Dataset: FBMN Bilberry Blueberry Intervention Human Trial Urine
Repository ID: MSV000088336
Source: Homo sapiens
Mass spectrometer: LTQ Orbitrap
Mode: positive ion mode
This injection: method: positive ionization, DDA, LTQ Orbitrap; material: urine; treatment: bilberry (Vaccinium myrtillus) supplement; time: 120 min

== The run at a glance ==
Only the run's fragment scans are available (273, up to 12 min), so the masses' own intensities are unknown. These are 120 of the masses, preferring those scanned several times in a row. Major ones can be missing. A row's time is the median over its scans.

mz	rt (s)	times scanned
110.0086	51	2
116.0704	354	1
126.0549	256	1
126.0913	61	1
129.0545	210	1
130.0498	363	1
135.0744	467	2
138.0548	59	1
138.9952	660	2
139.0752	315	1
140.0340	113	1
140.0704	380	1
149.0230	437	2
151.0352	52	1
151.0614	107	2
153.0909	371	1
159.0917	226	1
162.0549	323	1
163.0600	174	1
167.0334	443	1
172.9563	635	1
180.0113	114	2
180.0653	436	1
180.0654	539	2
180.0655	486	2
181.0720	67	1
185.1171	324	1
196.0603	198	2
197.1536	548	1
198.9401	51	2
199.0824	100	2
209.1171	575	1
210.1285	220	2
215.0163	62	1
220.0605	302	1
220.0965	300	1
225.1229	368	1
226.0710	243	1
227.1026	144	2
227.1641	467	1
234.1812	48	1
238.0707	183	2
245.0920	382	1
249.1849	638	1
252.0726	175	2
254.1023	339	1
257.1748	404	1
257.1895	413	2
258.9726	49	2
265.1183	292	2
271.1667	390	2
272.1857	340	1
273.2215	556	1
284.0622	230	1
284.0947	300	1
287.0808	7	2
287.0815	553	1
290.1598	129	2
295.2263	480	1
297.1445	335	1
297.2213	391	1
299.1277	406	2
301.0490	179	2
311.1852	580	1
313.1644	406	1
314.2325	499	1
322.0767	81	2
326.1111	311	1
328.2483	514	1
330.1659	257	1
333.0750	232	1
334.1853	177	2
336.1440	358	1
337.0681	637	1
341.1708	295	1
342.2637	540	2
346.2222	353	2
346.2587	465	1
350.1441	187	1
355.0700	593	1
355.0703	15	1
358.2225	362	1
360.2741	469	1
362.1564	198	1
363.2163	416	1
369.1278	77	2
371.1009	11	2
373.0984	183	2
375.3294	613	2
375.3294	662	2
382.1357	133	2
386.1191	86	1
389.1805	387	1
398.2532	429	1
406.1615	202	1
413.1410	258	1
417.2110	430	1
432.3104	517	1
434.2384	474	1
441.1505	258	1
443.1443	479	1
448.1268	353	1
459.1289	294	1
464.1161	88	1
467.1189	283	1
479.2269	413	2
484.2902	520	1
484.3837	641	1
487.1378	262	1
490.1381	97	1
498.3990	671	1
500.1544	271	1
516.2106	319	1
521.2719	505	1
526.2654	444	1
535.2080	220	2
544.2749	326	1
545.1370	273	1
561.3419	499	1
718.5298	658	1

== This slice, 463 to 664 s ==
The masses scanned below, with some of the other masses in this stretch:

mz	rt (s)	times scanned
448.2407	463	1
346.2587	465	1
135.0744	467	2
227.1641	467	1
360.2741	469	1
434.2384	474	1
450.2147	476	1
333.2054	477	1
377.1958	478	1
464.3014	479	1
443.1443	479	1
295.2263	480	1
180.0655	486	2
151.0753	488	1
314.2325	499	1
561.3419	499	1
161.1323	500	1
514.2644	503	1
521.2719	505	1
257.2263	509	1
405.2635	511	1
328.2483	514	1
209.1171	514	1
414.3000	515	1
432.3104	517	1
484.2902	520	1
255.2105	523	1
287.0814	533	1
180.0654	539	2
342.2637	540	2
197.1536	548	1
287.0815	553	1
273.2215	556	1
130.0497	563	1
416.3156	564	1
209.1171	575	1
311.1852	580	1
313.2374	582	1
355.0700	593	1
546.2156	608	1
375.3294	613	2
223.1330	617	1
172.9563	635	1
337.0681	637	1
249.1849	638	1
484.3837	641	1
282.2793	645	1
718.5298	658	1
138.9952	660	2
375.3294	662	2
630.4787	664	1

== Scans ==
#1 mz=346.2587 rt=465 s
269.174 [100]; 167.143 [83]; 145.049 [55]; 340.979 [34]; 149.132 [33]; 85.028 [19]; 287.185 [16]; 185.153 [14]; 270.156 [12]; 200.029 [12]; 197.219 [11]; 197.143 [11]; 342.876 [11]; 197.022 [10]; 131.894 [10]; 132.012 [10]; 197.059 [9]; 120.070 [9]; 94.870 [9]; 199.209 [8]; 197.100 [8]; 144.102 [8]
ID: Best ion formula, uncertain: C18H36NO5+.
Assigned peaks:
85.028 = C4H5O2+
144.102 = C7H14NO2+
145.049 = C6H9O4+
149.132 = C11H17+
167.143 = C11H19O+ loss of C7H17NO4
185.153 = C11H21O2+ loss of C7H15NO3
269.174 = C15H25O4+
287.185 = C15H27O5+ loss of C3H9N

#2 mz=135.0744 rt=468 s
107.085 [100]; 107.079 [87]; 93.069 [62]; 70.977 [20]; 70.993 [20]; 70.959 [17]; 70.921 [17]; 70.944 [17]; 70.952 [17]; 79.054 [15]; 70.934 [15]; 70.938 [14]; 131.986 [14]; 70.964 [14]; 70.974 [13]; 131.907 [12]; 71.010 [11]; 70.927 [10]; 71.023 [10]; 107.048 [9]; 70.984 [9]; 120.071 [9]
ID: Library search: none. No formula scored well. Losses from the precursor: CO to 107.079.

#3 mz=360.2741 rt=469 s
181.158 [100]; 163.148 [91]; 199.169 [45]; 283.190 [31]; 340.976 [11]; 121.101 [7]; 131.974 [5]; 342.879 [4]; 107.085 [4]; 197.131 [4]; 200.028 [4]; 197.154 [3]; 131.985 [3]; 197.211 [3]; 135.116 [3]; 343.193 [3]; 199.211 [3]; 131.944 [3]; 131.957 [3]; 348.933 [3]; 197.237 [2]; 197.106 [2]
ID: The ion is C19H38NO5+.
Assigned peaks:
107.085 = C8H11+
121.101 = C9H13+
163.148 = C12H19+
181.158 = C12H21O+ loss of C7H17NO4
197.131 = C15H17+
199.169 = C12H23O2+ loss of C7H15NO3
283.190 = C16H27O4+

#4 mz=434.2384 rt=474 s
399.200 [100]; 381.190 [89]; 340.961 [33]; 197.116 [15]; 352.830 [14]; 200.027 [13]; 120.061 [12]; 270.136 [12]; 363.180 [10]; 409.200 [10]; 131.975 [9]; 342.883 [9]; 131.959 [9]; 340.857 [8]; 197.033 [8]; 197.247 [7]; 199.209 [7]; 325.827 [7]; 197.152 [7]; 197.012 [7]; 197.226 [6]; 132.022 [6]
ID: Best ion formula, uncertain: C20H36NO9+.
Assigned peaks:
197.116 = C11H17O3+
197.152 = C12H21O2+
197.226 = C14H29+
363.180 = C20H27O6+
381.190 = C20H29O7+ loss of 2 H2O + NH3
399.200 = C20H31O8+ loss of H2O + NH3

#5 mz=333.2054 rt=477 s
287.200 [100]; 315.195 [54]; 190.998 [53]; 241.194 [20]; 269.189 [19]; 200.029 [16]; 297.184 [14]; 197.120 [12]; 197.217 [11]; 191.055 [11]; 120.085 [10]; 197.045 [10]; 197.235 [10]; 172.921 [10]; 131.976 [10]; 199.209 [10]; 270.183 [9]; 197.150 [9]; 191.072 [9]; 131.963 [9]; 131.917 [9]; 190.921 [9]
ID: C20H29O4+; most likely C20H28O4 as [M+H]+. No structure assigned.
Chance of each structure for C20H28O4 [M+H]+:
32% Marrubiin, CC1CC2OC(=O)C3(C)CCCC(C)(C23)C1(O)CCc1ccoc1
68% other
Assigned peaks:
241.194 = C18H25+ loss of C2H4O4
269.189 = C19H25O+ loss of CH2O2 + H2O
287.200 = C19H27O2+ loss of CH2O2
297.184 = C20H25O2+ loss of 2 H2O
315.195 = C20H27O3+ loss of H2O

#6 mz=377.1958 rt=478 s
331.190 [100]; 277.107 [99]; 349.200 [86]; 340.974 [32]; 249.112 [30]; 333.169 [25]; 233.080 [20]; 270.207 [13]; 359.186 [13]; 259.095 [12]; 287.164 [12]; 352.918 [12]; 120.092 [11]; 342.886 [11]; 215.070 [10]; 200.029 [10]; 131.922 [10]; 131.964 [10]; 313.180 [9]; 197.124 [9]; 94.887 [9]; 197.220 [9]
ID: C21H29O6+; most likely C21H28O6 as [M+H]+. No structure assigned.
Chance of each structure for C21H28O6 [M+H]+:
29% picrasin B, COC1=C(C)C2CC(=O)OC3CC4C(C)CC(O)C(=O)C4(C)C(C1=O)C32C
71% other
Assigned peaks:
120.092 = C9H12+•
215.070 = C13H11O3+ loss of C8H18O3
233.080 = C13H13O4+ loss of C8H16O2
249.112 = C14H17O4+ loss of C7H12O2
259.095 = C15H15O4+ loss of C6H14O2
277.107 = C15H17O5+ loss of C6H12O
287.164 = C18H23O3+ loss of C3H6O3
313.180 = C20H25O3+ loss of CH2O2 + H2O
331.190 = C20H27O4+ loss of CH2O2
333.169 = C19H25O5+ loss of C2H4O
349.200 = C20H29O5+ loss of CO
359.186 = C21H27O5+ loss of H2O

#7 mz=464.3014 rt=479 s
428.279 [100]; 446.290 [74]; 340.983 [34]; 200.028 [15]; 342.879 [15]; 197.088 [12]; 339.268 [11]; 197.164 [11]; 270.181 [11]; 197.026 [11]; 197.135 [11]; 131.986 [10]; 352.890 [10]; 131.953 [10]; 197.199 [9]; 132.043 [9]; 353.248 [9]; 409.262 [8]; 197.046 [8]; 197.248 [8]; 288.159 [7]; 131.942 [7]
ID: Best ion formula, uncertain: C26H42NO6+. A better scan would help confirm this.
Chance of each structure for C26H41NO6 [M+H]+:
16% 7-oxo-glycodeoxycholate, CC(CCC(=O)NCC(=O)O)C1CCC2C3C(=O)CC4CC(O)CCC4(C)C3CC(O)C12C
84% other
Assigned peaks:
132.043 = C8H6NO+
288.159 = C17H22NO3+ loss of C9H20O3
339.268 = C24H35O+ loss of C2H7NO5
353.248 = C24H33O2+
428.279 = C26H38NO4+ loss of 2 H2O
446.290 = C26H40NO5+ loss of H2O

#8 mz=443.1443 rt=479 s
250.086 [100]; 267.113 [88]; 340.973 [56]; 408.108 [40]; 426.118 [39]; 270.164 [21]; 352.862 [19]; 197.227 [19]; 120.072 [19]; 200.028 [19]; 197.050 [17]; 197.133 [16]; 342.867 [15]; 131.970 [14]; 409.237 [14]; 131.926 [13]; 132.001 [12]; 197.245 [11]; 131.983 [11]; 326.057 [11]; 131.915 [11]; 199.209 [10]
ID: Best ion formula, uncertain: C22H23N2O8+.
Chance of each structure for C22H22N2O8 [M+H]+:
19% Cc1ccccc1-n1c(C)nc2ccc(OC3OC(C(=O)O)C(O)C(O)C3O)cc2c1=O
81% other
Assigned peaks:
197.133 = C15H17+
250.086 = C16H12NO2+ loss of C6H11NO6
267.113 = C16H15N2O2+ loss of C6H8O6
408.108 = C22H18NO7+ loss of H2O + NH3
426.118 = C22H20NO8+ loss of NH3

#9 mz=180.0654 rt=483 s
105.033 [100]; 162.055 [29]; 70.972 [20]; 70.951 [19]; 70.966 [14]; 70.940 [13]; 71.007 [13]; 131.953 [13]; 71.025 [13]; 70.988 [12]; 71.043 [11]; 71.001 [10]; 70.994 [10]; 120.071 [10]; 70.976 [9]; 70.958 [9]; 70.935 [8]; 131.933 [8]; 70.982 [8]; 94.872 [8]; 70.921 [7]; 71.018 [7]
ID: Tentatively Hippuric acid, O=C(O)CNC(=O)c1ccccc1 (C9H9NO3, [M+H]+).

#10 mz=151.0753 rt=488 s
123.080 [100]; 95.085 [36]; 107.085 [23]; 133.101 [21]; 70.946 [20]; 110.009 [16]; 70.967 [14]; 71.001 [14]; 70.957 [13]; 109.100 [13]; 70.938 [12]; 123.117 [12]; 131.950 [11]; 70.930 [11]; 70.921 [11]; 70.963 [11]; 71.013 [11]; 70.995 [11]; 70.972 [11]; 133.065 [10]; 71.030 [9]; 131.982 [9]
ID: The ion is C9H11O2+. A better scan would help confirm this. Much of the strong signal is not assigned to this ion.

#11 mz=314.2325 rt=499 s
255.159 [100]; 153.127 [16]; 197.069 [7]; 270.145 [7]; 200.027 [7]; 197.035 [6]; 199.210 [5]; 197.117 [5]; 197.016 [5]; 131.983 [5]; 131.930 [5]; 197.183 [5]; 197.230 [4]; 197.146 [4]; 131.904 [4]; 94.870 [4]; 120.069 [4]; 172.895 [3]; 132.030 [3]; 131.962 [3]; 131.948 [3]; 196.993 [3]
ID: The ion is C17H32NO4+. Class: Fatty Acyls.
Assigned peaks:
153.127 = C10H17O+ loss of C7H15NO3
197.117 = C11H17O3+ loss of C6H15NO
255.159 = C14H23O4+ loss of C3H9N

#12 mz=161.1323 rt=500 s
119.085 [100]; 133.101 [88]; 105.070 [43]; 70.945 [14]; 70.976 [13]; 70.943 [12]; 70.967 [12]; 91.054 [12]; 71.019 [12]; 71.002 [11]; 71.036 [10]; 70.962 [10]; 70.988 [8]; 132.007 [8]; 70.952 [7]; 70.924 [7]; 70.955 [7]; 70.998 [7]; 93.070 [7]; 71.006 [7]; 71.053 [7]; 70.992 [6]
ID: The ion is C12H17+.
Assigned peaks:
91.054 = C7H7+ loss of C5H10
93.070 = C7H9+ loss of C5H8
105.070 = C8H9+ loss of C4H8
119.085 = C9H11+ loss of C3H6
133.101 = C10H13+ loss of C2H4

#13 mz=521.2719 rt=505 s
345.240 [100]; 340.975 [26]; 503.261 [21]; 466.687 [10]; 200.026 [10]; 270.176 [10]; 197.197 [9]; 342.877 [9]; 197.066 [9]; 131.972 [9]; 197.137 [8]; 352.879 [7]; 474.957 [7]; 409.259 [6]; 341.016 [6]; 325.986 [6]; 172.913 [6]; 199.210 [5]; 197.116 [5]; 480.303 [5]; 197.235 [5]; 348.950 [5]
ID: The ion is C26H42NaO9+.
Assigned peaks:
197.066 = C6H13O7+
197.116 = C11H17O3+
345.240 = C20H34NaO3+ loss of C6H8O6
409.259 = C23H37O6+ loss of C3H5NaO3
503.261 = C26H40NaO8+ loss of H2O

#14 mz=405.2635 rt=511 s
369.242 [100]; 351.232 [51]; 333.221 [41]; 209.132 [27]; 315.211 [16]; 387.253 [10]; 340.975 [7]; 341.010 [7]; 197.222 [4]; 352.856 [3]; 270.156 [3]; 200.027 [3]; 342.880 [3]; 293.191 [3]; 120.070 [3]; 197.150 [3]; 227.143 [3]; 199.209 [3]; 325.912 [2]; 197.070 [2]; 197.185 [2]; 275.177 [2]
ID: C24H37O5+; most likely C24H36O5 as [M+H]+. No structure assigned. Class: Steroids and steroid derivatives.
Chance of each structure for C24H36O5 [M+H]+:
12% 12alpha-hydroxy-3,7-diketocholanic acid, CC(CCC(=O)O)C1CCC2C3C(=O)CC4CC(=O)CCC4(C)C3CC(O)C12C
6% 3alpha,12alpha-Dihydroxy-6-oxo-5beta-chol-7-en-24-oic Acid, CC(CCC(=O)O)C1CCC2C3=CC(=O)C4CC(O)CCC4(C)C3CC(O)C21C
82% other
Assigned peaks:
209.132 = C16H17+
315.211 = C24H27+
333.221 = C24H29O+
351.232 = C24H31O2+ loss of 3 H2O
369.242 = C24H33O3+ loss of 2 H2O
387.253 = C24H35O4+ loss of H2O

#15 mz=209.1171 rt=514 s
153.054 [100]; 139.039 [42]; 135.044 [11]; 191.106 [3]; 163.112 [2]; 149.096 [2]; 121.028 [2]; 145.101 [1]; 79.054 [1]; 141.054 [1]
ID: The ion is C12H17O3+.
Assigned peaks:
135.044 = C8H7O2+ loss of C4H10O
139.039 = C7H7O3+ loss of C5H10
153.054 = C8H9O3+ loss of C4H8

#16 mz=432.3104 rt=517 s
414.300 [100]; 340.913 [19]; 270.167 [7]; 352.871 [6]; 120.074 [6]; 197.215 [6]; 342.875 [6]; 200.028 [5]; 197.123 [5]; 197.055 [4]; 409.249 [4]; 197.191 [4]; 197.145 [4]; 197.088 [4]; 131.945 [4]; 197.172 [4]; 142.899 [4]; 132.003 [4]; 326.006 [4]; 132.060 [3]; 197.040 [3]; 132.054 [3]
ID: The ion is C26H42NO4+.
Assigned peaks:
414.300 = C26H40NO3+ loss of H2O

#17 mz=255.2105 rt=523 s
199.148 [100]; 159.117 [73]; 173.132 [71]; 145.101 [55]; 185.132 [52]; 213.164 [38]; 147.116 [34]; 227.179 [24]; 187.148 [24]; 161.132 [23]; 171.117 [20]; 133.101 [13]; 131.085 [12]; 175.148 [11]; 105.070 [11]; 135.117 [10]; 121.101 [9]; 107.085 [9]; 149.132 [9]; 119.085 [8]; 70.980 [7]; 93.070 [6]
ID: The ion is C19H27+. May be an in-source fragment.
Assigned peaks:
93.070 = C7H9+ loss of C12H18
105.070 = C8H9+ loss of C11H18
107.085 = C8H11+ loss of C11H16
119.085 = C9H11+ loss of C10H16
121.101 = C9H13+ loss of C10H14
131.085 = C10H11+ loss of C9H16
133.101 = C10H13+ loss of C9H14
135.117 = C10H15+ loss of C9H12
145.101 = C11H13+ loss of C8H14
147.116 = C11H15+ loss of C8H12
149.132 = C11H17+ loss of C8H10
159.117 = C12H15+ loss of C7H12
161.132 = C12H17+ loss of C7H10
171.117 = C13H15+ loss of C6H12
173.132 = C13H17+ loss of C6H10
175.148 = C13H19+ loss of C6H8
185.132 = C14H17+ loss of C5H10
187.148 = C14H19+ loss of C5H8
199.148 = C15H19+ loss of C4H8
213.164 = C16H21+ loss of C3H6
227.179 = C17H23+ loss of C2H4

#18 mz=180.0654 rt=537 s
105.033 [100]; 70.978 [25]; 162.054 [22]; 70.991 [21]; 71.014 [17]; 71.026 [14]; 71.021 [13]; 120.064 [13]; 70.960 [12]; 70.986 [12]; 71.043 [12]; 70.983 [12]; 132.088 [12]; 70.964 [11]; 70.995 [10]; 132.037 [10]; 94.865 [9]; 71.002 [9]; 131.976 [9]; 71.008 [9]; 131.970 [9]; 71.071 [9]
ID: Tentatively Hippuric acid, O=C(O)CNC(=O)c1ccccc1 (C9H9NO3, [M+H]+). Much of the strong signal is not assigned to this ion.

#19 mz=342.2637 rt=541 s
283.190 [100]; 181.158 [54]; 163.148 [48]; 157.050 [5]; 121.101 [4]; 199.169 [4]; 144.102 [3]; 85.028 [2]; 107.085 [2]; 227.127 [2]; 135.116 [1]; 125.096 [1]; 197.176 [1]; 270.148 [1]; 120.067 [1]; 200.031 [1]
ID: The ion is C19H36NO4+. Class: Fatty Acyls.
Assigned peaks:
121.101 = C9H13+
157.050 = C7H9O4+ loss of C12H27N
163.148 = C12H19+ loss of C7H17NO4
181.158 = C12H21O+ loss of C7H15NO3
283.190 = C16H27O4+ loss of C3H9N

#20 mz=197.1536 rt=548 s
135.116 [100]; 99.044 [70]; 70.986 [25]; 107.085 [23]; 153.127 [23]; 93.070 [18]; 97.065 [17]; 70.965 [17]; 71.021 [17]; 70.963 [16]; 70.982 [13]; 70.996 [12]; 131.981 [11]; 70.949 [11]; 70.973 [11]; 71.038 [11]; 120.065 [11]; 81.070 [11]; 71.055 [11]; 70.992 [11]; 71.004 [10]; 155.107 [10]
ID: The ion is C12H21O2+.
Assigned peaks:
81.070 = C6H9+ loss of C6H12O2
93.070 = C7H9+ loss of C5H12O2
97.065 = C6H9O+ loss of C6H12O
99.044 = C5H7O2+ loss of C7H14
107.085 = C8H11+ loss of C4H10O2
135.116 = C10H15+ loss of C2H6O2
153.127 = C10H17O+ loss of C2H4O
155.107 = C9H15O2+ loss of C3H6

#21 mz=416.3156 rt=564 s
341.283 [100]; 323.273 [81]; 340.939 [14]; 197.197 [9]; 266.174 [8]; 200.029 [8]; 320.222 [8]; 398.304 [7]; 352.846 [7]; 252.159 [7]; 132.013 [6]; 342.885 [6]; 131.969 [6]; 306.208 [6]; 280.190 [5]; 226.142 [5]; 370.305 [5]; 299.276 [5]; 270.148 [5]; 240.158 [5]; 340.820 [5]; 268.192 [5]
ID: The ion is C26H42NO3+. Class: Steroids and steroid derivatives.
Assigned peaks:
226.142 = C12H20NO3+ loss of C14H22
240.158 = C13H22NO3+ loss of C13H20
252.159 = C14H22NO3+ loss of C12H20
266.174 = C15H24NO3+ loss of C11H18
280.190 = C16H26NO3+ loss of C10H16
320.222 = C19H30NO3+ loss of C7H12
323.273 = C24H35+ loss of C2H7NO3
341.283 = C24H37O+ loss of C2H5NO2
398.304 = C26H40NO2+ loss of H2O

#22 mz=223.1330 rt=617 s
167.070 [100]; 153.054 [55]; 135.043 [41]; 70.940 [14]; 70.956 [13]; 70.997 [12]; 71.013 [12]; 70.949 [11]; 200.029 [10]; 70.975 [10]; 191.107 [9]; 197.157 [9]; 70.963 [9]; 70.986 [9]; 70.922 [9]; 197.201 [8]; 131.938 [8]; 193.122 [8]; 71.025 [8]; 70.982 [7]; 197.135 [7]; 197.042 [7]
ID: The ion is C13H19O3+.
Assigned peaks:
71.013 = C3H3O2+ loss of C10H16O
135.043 = C8H7O2+ loss of C5H12O
153.054 = C8H9O3+ loss of C5H10
167.070 = C9H11O3+ loss of C4H8
191.107 = C12H15O2+ loss of CH4O
193.122 = C12H17O2+ loss of CH2O

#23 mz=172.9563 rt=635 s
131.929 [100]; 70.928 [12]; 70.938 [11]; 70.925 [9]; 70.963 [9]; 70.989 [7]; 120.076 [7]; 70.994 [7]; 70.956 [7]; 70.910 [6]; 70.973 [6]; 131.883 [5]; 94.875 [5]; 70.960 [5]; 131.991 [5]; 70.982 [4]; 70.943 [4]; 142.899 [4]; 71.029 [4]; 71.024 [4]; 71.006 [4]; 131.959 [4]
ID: Likely inorganic or metal-containing ion.

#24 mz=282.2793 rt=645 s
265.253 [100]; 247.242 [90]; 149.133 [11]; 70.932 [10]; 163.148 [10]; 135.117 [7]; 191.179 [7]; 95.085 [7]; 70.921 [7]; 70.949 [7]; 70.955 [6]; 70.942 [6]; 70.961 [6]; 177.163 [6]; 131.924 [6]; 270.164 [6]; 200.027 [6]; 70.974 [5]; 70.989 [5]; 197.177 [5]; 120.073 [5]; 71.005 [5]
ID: The ion is C18H36NO+.
Assigned peaks:
95.085 = C7H11+ loss of C11H25NO
135.117 = C10H15+
149.133 = C11H17+
247.242 = C18H31+ loss of H2O + NH3
265.253 = C18H33O+ loss of NH3

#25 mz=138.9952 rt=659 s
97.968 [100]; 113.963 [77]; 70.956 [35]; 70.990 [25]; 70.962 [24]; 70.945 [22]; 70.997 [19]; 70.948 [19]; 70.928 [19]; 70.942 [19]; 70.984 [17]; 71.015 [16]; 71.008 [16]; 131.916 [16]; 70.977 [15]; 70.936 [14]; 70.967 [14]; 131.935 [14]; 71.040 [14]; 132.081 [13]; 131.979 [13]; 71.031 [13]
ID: Likely inorganic or metal-containing ion.

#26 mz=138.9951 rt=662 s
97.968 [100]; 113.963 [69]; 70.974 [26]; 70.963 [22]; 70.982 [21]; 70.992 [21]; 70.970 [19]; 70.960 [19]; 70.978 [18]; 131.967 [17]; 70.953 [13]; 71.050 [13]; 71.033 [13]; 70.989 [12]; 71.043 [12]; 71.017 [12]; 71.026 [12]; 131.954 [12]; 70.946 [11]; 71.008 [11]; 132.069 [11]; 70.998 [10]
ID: Likely inorganic or metal-containing ion.

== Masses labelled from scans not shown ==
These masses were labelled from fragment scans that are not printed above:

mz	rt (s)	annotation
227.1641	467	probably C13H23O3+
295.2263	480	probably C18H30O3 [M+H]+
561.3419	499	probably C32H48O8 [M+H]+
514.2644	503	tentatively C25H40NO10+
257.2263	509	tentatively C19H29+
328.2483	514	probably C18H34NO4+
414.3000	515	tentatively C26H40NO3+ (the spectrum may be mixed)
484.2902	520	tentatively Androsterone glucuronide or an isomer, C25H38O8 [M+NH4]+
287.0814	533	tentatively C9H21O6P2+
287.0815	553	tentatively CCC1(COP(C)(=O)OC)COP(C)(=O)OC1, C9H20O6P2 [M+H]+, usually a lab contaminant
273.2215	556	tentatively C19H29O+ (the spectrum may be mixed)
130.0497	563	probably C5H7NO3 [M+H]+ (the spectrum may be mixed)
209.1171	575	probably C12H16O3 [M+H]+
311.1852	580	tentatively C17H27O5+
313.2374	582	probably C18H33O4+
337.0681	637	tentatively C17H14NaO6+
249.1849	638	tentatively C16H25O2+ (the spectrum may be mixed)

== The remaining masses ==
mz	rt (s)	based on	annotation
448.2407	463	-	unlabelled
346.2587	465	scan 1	tentatively C18H36NO5+
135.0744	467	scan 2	unlabelled
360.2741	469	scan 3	C19H38NO5+
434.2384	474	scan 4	tentatively C20H36NO9+
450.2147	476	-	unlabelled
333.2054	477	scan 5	probably C20H28O4 [M+H]+
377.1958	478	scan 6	probably C21H28O6 [M+H]+
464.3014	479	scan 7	tentatively C26H42NO6+
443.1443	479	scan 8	tentatively C22H23N2O8+
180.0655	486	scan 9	tentatively Hippuric acid, C9H9NO3 [M+H]+
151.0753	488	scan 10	probably C9H11O2+ (the spectrum may be mixed)
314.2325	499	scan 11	C17H32NO4+
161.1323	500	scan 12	C12H17+
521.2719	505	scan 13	C26H42NaO9+
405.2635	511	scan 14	probably C24H36O5 [M+H]+
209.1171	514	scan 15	C12H17O3+
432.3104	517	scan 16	C26H42NO4+
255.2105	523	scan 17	C19H27+
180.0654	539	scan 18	tentatively Hippuric acid, C9H9NO3 [M+H]+ (the spectrum may be mixed)
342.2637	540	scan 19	C19H36NO4+
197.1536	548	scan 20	C12H21O2+
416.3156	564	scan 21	C26H42NO3+
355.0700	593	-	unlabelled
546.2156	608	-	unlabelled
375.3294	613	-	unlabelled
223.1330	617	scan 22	C13H19O3+
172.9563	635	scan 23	probably an inorganic or metal-containing ion
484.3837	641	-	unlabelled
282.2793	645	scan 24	C18H36NO+
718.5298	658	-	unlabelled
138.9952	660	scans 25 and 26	probably an inorganic or metal-containing ion
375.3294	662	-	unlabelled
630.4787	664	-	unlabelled